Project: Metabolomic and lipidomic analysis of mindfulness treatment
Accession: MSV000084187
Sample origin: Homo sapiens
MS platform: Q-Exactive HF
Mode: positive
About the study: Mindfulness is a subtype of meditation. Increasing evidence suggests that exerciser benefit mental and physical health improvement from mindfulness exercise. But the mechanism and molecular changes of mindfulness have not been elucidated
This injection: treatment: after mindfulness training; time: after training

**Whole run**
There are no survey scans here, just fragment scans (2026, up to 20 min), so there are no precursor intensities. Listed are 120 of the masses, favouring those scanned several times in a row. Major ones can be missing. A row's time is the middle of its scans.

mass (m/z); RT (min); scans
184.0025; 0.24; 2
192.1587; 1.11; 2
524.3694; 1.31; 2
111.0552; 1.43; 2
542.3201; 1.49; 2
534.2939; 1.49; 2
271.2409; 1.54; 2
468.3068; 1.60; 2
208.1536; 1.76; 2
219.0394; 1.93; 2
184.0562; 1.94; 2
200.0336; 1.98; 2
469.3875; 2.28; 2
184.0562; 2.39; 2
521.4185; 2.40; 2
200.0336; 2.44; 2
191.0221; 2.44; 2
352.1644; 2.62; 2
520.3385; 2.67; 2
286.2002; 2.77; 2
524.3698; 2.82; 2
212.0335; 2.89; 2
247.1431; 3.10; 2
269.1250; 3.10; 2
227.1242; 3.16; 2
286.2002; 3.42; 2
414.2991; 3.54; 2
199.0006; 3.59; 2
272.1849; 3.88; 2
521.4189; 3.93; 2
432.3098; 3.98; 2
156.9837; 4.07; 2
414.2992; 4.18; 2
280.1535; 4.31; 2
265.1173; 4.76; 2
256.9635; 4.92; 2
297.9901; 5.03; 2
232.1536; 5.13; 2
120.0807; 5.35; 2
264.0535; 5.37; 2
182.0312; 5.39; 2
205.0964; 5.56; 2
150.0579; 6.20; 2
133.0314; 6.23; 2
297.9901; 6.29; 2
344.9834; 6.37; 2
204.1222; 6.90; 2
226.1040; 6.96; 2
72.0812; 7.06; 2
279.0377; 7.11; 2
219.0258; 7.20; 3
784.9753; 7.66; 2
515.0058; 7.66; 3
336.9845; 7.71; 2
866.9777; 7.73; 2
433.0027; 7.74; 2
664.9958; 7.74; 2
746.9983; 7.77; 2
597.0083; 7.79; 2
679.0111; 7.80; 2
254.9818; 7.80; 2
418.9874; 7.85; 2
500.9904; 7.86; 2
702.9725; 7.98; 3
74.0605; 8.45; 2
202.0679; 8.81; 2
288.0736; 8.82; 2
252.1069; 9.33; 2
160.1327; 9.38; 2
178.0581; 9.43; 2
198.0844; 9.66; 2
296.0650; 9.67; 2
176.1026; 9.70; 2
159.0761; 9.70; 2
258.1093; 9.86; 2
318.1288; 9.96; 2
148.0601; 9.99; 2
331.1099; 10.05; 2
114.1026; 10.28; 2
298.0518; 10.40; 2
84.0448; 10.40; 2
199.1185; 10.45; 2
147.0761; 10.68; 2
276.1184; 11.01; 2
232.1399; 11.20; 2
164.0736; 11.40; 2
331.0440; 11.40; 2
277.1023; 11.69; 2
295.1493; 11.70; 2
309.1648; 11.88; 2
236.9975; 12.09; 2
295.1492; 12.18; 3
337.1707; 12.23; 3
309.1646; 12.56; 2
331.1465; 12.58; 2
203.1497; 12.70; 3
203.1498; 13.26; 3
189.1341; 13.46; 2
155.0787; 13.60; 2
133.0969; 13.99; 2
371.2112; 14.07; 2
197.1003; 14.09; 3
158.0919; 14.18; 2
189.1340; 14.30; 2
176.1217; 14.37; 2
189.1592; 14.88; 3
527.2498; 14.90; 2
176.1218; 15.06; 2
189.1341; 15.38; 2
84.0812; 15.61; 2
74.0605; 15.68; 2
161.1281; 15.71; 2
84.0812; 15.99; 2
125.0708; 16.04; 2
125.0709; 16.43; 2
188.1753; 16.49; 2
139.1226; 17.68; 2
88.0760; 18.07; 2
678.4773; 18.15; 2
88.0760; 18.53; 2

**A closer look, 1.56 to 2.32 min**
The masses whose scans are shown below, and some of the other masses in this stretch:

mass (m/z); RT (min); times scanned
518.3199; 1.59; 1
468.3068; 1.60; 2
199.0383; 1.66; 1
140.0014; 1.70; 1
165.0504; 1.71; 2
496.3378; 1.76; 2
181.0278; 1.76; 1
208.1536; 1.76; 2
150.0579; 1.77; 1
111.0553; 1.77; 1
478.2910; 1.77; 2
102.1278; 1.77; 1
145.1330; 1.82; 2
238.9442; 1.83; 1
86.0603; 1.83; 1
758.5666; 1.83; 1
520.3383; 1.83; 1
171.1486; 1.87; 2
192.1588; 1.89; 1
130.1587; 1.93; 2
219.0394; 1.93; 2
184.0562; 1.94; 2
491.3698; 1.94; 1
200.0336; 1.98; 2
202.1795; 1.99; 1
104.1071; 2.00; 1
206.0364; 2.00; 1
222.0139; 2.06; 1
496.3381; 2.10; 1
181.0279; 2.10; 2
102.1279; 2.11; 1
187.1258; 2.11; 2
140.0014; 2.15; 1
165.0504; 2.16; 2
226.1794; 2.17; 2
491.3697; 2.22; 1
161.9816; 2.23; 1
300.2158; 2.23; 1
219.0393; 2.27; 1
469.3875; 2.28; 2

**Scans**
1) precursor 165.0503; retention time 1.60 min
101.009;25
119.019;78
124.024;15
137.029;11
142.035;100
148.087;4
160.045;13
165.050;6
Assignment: Probably not a sample metabolite as such: magnesium adduct ion, MgC6H9N2O2+. Confidence 0.94.

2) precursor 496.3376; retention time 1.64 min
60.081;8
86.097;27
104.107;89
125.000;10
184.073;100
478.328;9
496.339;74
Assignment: LPC 16:0, C24H50NO7P, [M+H]+; lysophosphatidylcholine by its class-specific fragments.
Peaks: 496.339 = precursor | 478.328 = C24H49NO6P+ (loss of H2O) | 184.073 = C5H15NO4P+ | 125.000 = C2H6O4P+ | 104.107 = C5H14NO+ | 86.097 = C5H12N+ | 60.081 = C3H10N+

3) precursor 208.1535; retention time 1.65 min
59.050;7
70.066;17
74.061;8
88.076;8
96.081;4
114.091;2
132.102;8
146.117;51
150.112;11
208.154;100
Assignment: Ion formula C9H22NO4+; adduct and structure open. Confidence 1.00.
Structure candidates for C9H22NO4 [M]+, most likely first: tris(2-hydroxyethyl)-(2-hydroxypropyl)azanium, CC(O)C[N+](CCO)(CCO)CCO, p=0.19 | not listed, p=0.81
Peaks: 208.154 = precursor | 150.112 = C6H16NO3+ (loss of C3H6O) | 146.117 = C7H16NO2+ (loss of C2H6O2) | 132.102 = C6H14NO2+ (loss of C3H8O2) | 114.091 = C6H12NO+ | 96.081 = C6H10N+ | 88.076 = C4H10NO+ | 74.061 = C3H8NO+ | 70.066 = C4H8N+ | 59.050 = C3H7O+

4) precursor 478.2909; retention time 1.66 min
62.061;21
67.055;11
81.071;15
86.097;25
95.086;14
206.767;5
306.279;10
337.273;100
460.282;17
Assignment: lysophosphatidylethanolamine; LPE 18:2; C23H44NO7P; [M+H]+.
Peaks: 460.282 = C23H43NO6P+ (loss of H2O) | 337.273 = C21H37O3+ | 306.279 = C20H36NO+ | 95.086 = C7H11+ | 81.071 = C6H9+ | 67.055 = C5H7+ | 62.061 = C2H8NO+

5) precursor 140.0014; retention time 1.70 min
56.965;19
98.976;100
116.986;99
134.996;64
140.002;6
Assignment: Likely inorganic or metal-containing ion. Confidence 0.80.

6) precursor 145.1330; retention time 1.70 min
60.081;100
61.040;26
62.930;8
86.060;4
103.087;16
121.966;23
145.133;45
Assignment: Tentatively 1,3-Dipropan-2-ylurea, CC(C)NC(=O)NC(C)C or a related isomer (C7H16N2O, [M+H]+). Confidence 0.63. Class: Organic carbonic acids and derivatives.
Structure candidates for C7H16N2O [M+H]+, most likely first: 1,3-Dipropan-2-ylurea, CC(C)NC(=O)NC(C)C, p=0.40 | not listed, p=0.60
Peaks: 145.133 = precursor | 103.087 = C4H11N2O+ (loss of C3H6) | 86.060 = C4H8NO+ (loss of C3H9N) | 60.081 = C3H10N+ (loss of C4H7NO)

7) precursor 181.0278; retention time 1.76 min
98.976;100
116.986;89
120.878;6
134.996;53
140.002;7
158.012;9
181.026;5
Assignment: Probably not a sample metabolite as such: calcium adduct ion, CaC6H9N2O2+. Confidence 0.89.

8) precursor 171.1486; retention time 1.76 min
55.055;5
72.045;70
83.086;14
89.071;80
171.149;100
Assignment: Likely formula C9H18N2O ([M+H]+, ion C9H19N2O+). Confidence 0.91.
Structure candidates for C9H18N2O [M+H]+, most likely first: 3-Cyclohexyl-1,1-dimethylurea, CN(C)C(=O)NC1CCCCC1, p=0.28 | not listed, p=0.72
Peaks: 171.149 = precursor | 89.071 = C3H9N2O+ (loss of C6H10) | 83.086 = C6H11+ (loss of C3H8N2O) | 72.045 = C3H6NO+ (loss of C6H13N) | 55.055 = C4H7+

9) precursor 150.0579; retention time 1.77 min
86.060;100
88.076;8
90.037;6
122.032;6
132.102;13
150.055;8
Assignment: Likely formula C5H11NO2S ([M+H]+, ion C5H12NO2S+). Confidence 0.91.
Peaks: 90.037 = C3H8NS+ (loss of C2H4O2) | 88.076 = C4H10NO+ (loss of CH2OS) | 86.060 = C4H8NO+ (loss of CH4OS)

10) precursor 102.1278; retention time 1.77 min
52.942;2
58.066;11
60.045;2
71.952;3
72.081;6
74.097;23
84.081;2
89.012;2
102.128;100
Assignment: Likely formula C6H15N ([M+H]+, ion C6H16N+). Confidence 0.91. Class: Organonitrogen compounds.
Structure candidates for C6H15N [M+H]+, most likely first: Triethylamine, CCN(CC)CC, p=0.44 | not listed, p=0.56
Peaks: 102.128 = precursor | 74.097 = C4H12N+ (loss of C2H4) | 72.081 = C4H10N+ (loss of C2H6) | 58.066 = C3H8N+ (loss of C3H8)

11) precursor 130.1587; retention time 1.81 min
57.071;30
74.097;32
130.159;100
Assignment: Ion formula C8H20N+; adduct and structure open. Confidence 1.00. Class: Organonitrogen compounds.
Peaks: 130.159 = precursor | 74.097 = C4H12N+ (loss of C4H8) | 57.071 = C4H9+ (loss of C4H11N)

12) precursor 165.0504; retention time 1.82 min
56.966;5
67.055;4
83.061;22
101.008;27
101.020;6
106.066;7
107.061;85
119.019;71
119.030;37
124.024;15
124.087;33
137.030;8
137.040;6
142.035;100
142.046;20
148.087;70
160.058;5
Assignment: Probably not a sample metabolite as such: magnesium adduct ion, MgC6H9N2O2+. Confidence 0.51.

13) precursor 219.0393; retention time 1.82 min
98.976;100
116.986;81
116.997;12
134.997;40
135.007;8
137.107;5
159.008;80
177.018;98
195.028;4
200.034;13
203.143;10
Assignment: Probably not a sample metabolite as such: calcium adduct ion, CaC4H11N4O4+. Confidence 0.51.

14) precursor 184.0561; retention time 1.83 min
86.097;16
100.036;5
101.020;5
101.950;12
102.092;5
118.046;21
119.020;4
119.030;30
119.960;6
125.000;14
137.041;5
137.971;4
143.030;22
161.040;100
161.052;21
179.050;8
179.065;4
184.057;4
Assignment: No confident match or formula.

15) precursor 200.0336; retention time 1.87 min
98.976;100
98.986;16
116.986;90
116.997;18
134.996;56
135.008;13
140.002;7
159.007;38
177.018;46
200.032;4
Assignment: Probably not a sample metabolite as such: calcium adduct ion, CaC5H10N3O3+. Confidence 0.88.

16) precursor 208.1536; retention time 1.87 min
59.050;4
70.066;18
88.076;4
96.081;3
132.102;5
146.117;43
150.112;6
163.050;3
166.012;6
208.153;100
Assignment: Ion formula C9H22NO4+; adduct and structure open. Confidence 1.00.
Structure candidates for C9H22NO4 [M]+, most likely first: tris(2-hydroxyethyl)-(2-hydroxypropyl)azanium, CC(O)C[N+](CCO)(CCO)CCO, p=0.19 | not listed, p=0.81
Peaks: 208.153 = precursor | 150.112 = C6H16NO3+ (loss of C3H6O) | 146.117 = C7H16NO2+ (loss of C2H6O2) | 132.102 = C6H14NO2+ (loss of C3H8O2) | 96.081 = C6H10N+ | 88.076 = C4H10NO+ | 70.066 = C4H8N+ | 59.050 = C3H7O+

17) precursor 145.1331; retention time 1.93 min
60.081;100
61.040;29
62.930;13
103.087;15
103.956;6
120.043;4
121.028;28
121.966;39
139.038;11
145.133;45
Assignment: Tentatively 1,3-Dipropan-2-ylurea, CC(C)NC(=O)NC(C)C or a related isomer (C7H16N2O, [M+H]+). Confidence 0.62.
Structure candidates for C7H16N2O [M+H]+, most likely first: 1,3-Dipropan-2-ylurea, CC(C)NC(=O)NC(C)C, p=0.40 | not listed, p=0.60
Peaks: 145.133 = precursor | 103.087 = C4H11N2O+ (loss of C3H6) | 60.081 = C3H10N+ (loss of C4H7NO)

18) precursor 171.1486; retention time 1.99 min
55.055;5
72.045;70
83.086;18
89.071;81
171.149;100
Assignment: Likely formula C9H18N2O ([M+H]+, ion C9H19N2O+). Confidence 0.91.
Structure candidates for C9H18N2O [M+H]+, most likely first: 3-Cyclohexyl-1,1-dimethylurea, CN(C)C(=O)NC1CCCCC1, p=0.28 | not listed, p=0.72
Peaks: 171.149 = precursor | 89.071 = C3H9N2O+ (loss of C6H10) | 83.086 = C6H11+ (loss of C3H8N2O) | 72.045 = C3H6NO+ (loss of C6H13N) | 55.055 = C4H7+

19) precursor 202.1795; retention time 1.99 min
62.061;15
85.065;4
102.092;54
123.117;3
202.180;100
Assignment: [M+H]+, C11H23NO2, CC1(C)CC(O)CC(C)(C)N1CCO, 4-Hydroxy-1-(2-hydroxyethyl)-2,2,6,6-tetramethylpiperidine [level 2].
Peaks: 202.180 = precursor | 123.117 = C9H15+ | 102.092 = C5H12NO+ | 85.065 = C5H9O+ | 62.061 = C2H8NO+

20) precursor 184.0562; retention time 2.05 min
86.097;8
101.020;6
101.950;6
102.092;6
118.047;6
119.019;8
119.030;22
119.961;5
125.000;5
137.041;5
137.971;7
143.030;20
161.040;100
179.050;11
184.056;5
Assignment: Unknown.

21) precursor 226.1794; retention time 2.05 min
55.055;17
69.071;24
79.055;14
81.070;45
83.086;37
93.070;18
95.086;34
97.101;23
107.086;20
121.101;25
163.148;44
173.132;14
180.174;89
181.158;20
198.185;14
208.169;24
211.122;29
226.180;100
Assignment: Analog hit: FA 13:1;O2 | [M+H-H2O]+ | delta -0.9840 | +HN -O. Ion formula C13H24NO2+. The link is tentative.
Peaks: 226.180 = precursor | 181.158 = C12H21O+ (loss of CH3NO) | 180.174 = C12H22N+ (loss of CH2O2) | 163.148 = C12H19+ (loss of CH5NO2) | 121.101 = C9H13+ | 107.086 = C8H11+ | 97.101 = C7H13+ | 95.086 = C7H11+ | 93.070 = C7H9+ | 83.086 = C6H11+ | 81.070 = C6H9+ | 79.055 = C6H7+ | 69.071 = C5H9+ | 55.055 = C4H7+

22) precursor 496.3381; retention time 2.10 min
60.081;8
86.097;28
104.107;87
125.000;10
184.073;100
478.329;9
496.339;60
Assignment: Lipid: LPC 16:0 (C24H50NO7P, [M+H]+).
Peaks: 496.339 = precursor | 478.329 = C24H49NO6P+ (loss of H2O) | 184.073 = C5H15NO4P+ | 125.000 = C2H6O4P+ | 104.107 = C5H14NO+ | 86.097 = C5H12N+ | 60.081 = C3H10N+

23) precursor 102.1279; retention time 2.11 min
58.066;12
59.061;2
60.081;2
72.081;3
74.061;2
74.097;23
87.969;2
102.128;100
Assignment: Likely formula C6H15N ([M+H]+, ion C6H16N+). Confidence 0.90.
Structure candidates for C6H15N [M+H]+, most likely first: Triethylamine, CCN(CC)CC, p=0.45 | not listed, p=0.55
Peaks: 102.128 = precursor | 74.097 = C4H12N+ (loss of C2H4) | 72.081 = C4H10N+ (loss of C2H6) | 60.081 = C3H10N+ (loss of C3H6) | 58.066 = C3H8N+ (loss of C3H8)

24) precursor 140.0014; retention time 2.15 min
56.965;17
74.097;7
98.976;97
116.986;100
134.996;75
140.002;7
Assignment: Likely inorganic or metal-containing ion. Confidence 0.80.

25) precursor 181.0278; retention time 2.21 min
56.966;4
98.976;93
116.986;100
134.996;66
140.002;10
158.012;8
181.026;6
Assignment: Probably not a sample metabolite as such: calcium adduct ion, CaC6H9N2O2+. Confidence 0.89.

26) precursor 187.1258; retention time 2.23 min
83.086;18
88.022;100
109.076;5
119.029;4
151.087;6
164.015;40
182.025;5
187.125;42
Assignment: Likely formula C9H18N2S ([M+H]+, ion C9H19N2S+). Confidence 0.72.
Structure candidates for C9H18N2S [M+H]+, most likely first: N,4-diethyl-4-methyl-1,3-thiazinan-2-imine, CCN=C1NC(C)(CC)CCS1, p=0.05 | 3-butyl-2,3,6,7-tetrahydro-1,4-thiazepin-5-amine, CCCCC1CSCCC(N)=N1, p=0.04 | CSCC(N)=NC1CCCCC1 (in silico), p=0.03 | not listed, p=0.88
Peaks: 187.125 = precursor | 109.076 = C6H9N2+ | 88.022 = C3H6NS+ (loss of C6H13N) | 83.086 = C6H11+

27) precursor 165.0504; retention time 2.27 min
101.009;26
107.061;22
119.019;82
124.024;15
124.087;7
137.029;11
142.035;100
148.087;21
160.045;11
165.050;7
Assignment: Probably not a sample metabolite as such: magnesium adduct ion, MgC6H9N2O2+. Confidence 0.51.

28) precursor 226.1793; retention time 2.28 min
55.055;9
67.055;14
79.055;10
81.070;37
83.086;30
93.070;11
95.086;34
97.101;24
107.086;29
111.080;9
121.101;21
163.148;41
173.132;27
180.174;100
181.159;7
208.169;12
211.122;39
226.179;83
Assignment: Ion formula C13H24NO2+; adduct and structure open. Confidence 1.00.
Peaks: 226.179 = precursor | 208.169 = C13H22NO+ (loss of H2O) | 181.159 = C12H21O+ (loss of CH3NO) | 180.174 = C12H22N+ (loss of CH2O2) | 173.132 = C13H17+ (loss of 2 H2O + NH3) | 163.148 = C12H19+ (loss of CH5NO2) | 121.101 = C9H13+ | 111.080 = C7H11O+ | 107.086 = C8H11+ | 97.101 = C7H13+ | 95.086 = C7H11+ | 93.070 = C7H9+ | 83.086 = C6H11+ | 81.070 = C6H9+ | 79.055 = C6H7+ | 67.055 = C5H7+ | 55.055 = C4H7+

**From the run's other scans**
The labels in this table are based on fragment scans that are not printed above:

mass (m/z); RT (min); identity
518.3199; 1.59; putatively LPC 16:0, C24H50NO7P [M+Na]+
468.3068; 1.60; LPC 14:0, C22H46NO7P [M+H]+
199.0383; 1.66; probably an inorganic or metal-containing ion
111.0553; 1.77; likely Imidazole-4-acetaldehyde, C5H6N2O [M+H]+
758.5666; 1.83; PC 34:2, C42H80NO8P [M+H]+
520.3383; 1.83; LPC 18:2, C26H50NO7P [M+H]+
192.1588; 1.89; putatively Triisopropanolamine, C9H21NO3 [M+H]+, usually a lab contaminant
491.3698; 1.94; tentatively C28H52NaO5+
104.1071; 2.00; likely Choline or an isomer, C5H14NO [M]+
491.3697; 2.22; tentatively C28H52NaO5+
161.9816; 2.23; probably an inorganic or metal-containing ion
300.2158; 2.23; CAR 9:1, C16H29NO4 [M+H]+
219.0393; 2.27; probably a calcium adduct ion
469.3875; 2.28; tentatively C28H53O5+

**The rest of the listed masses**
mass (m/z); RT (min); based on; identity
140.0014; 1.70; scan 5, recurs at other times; probably an inorganic or metal-containing ion (perhaps background, or a peak's tail)
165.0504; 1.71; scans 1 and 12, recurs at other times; probably a magnesium adduct ion (perhaps background, or a peak's tail)
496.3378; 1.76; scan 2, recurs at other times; LPC 16:0, C24H50NO7P [M+H]+ (perhaps background, or a peak's tail)
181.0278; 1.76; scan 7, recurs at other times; probably a calcium adduct ion (perhaps background, or a peak's tail)
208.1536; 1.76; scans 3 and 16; C9H22NO4+
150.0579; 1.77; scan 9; probably C5H11NO2S [M+H]+
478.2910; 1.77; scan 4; LPE 18:2, C23H44NO7P [M+H]+
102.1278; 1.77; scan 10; probably C6H15N [M+H]+
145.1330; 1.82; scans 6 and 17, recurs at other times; tentatively 1,3-Dipropan-2-ylurea or an isomer, C7H16N2O [M+H]+, usually a lab contaminant (perhaps background, or a peak's tail)
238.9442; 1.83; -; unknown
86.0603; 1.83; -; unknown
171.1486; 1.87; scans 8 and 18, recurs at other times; probably C9H18N2O [M+H]+ (perhaps background, or a peak's tail)
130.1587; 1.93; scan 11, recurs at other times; C8H20N+ (perhaps background, or a peak's tail)
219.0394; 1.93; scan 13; probably a calcium adduct ion
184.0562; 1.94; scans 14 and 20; unknown
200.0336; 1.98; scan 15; probably a calcium adduct ion
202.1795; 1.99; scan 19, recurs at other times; putatively 4-Hydroxy-1-(2-hydroxyethyl)-2,2,6,6-tetramethylpiperidine, C11H23NO2 [M+H]+, usually a lab contaminant (perhaps background, or a peak's tail)
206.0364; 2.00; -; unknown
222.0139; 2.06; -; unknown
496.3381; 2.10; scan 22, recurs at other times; LPC 16:0, C24H50NO7P [M+H]+ (perhaps background, or a peak's tail)
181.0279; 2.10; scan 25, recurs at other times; probably a calcium adduct ion (perhaps background, or a peak's tail)
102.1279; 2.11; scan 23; probably C6H15N [M+H]+
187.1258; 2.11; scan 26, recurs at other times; probably C9H18N2S [M+H]+ (perhaps background, or a peak's tail)
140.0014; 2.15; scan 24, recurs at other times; probably an inorganic or metal-containing ion (perhaps background, or a peak's tail)
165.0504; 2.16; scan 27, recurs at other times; probably a magnesium adduct ion (perhaps background, or a peak's tail)
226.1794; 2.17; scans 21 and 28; C13H24NO2+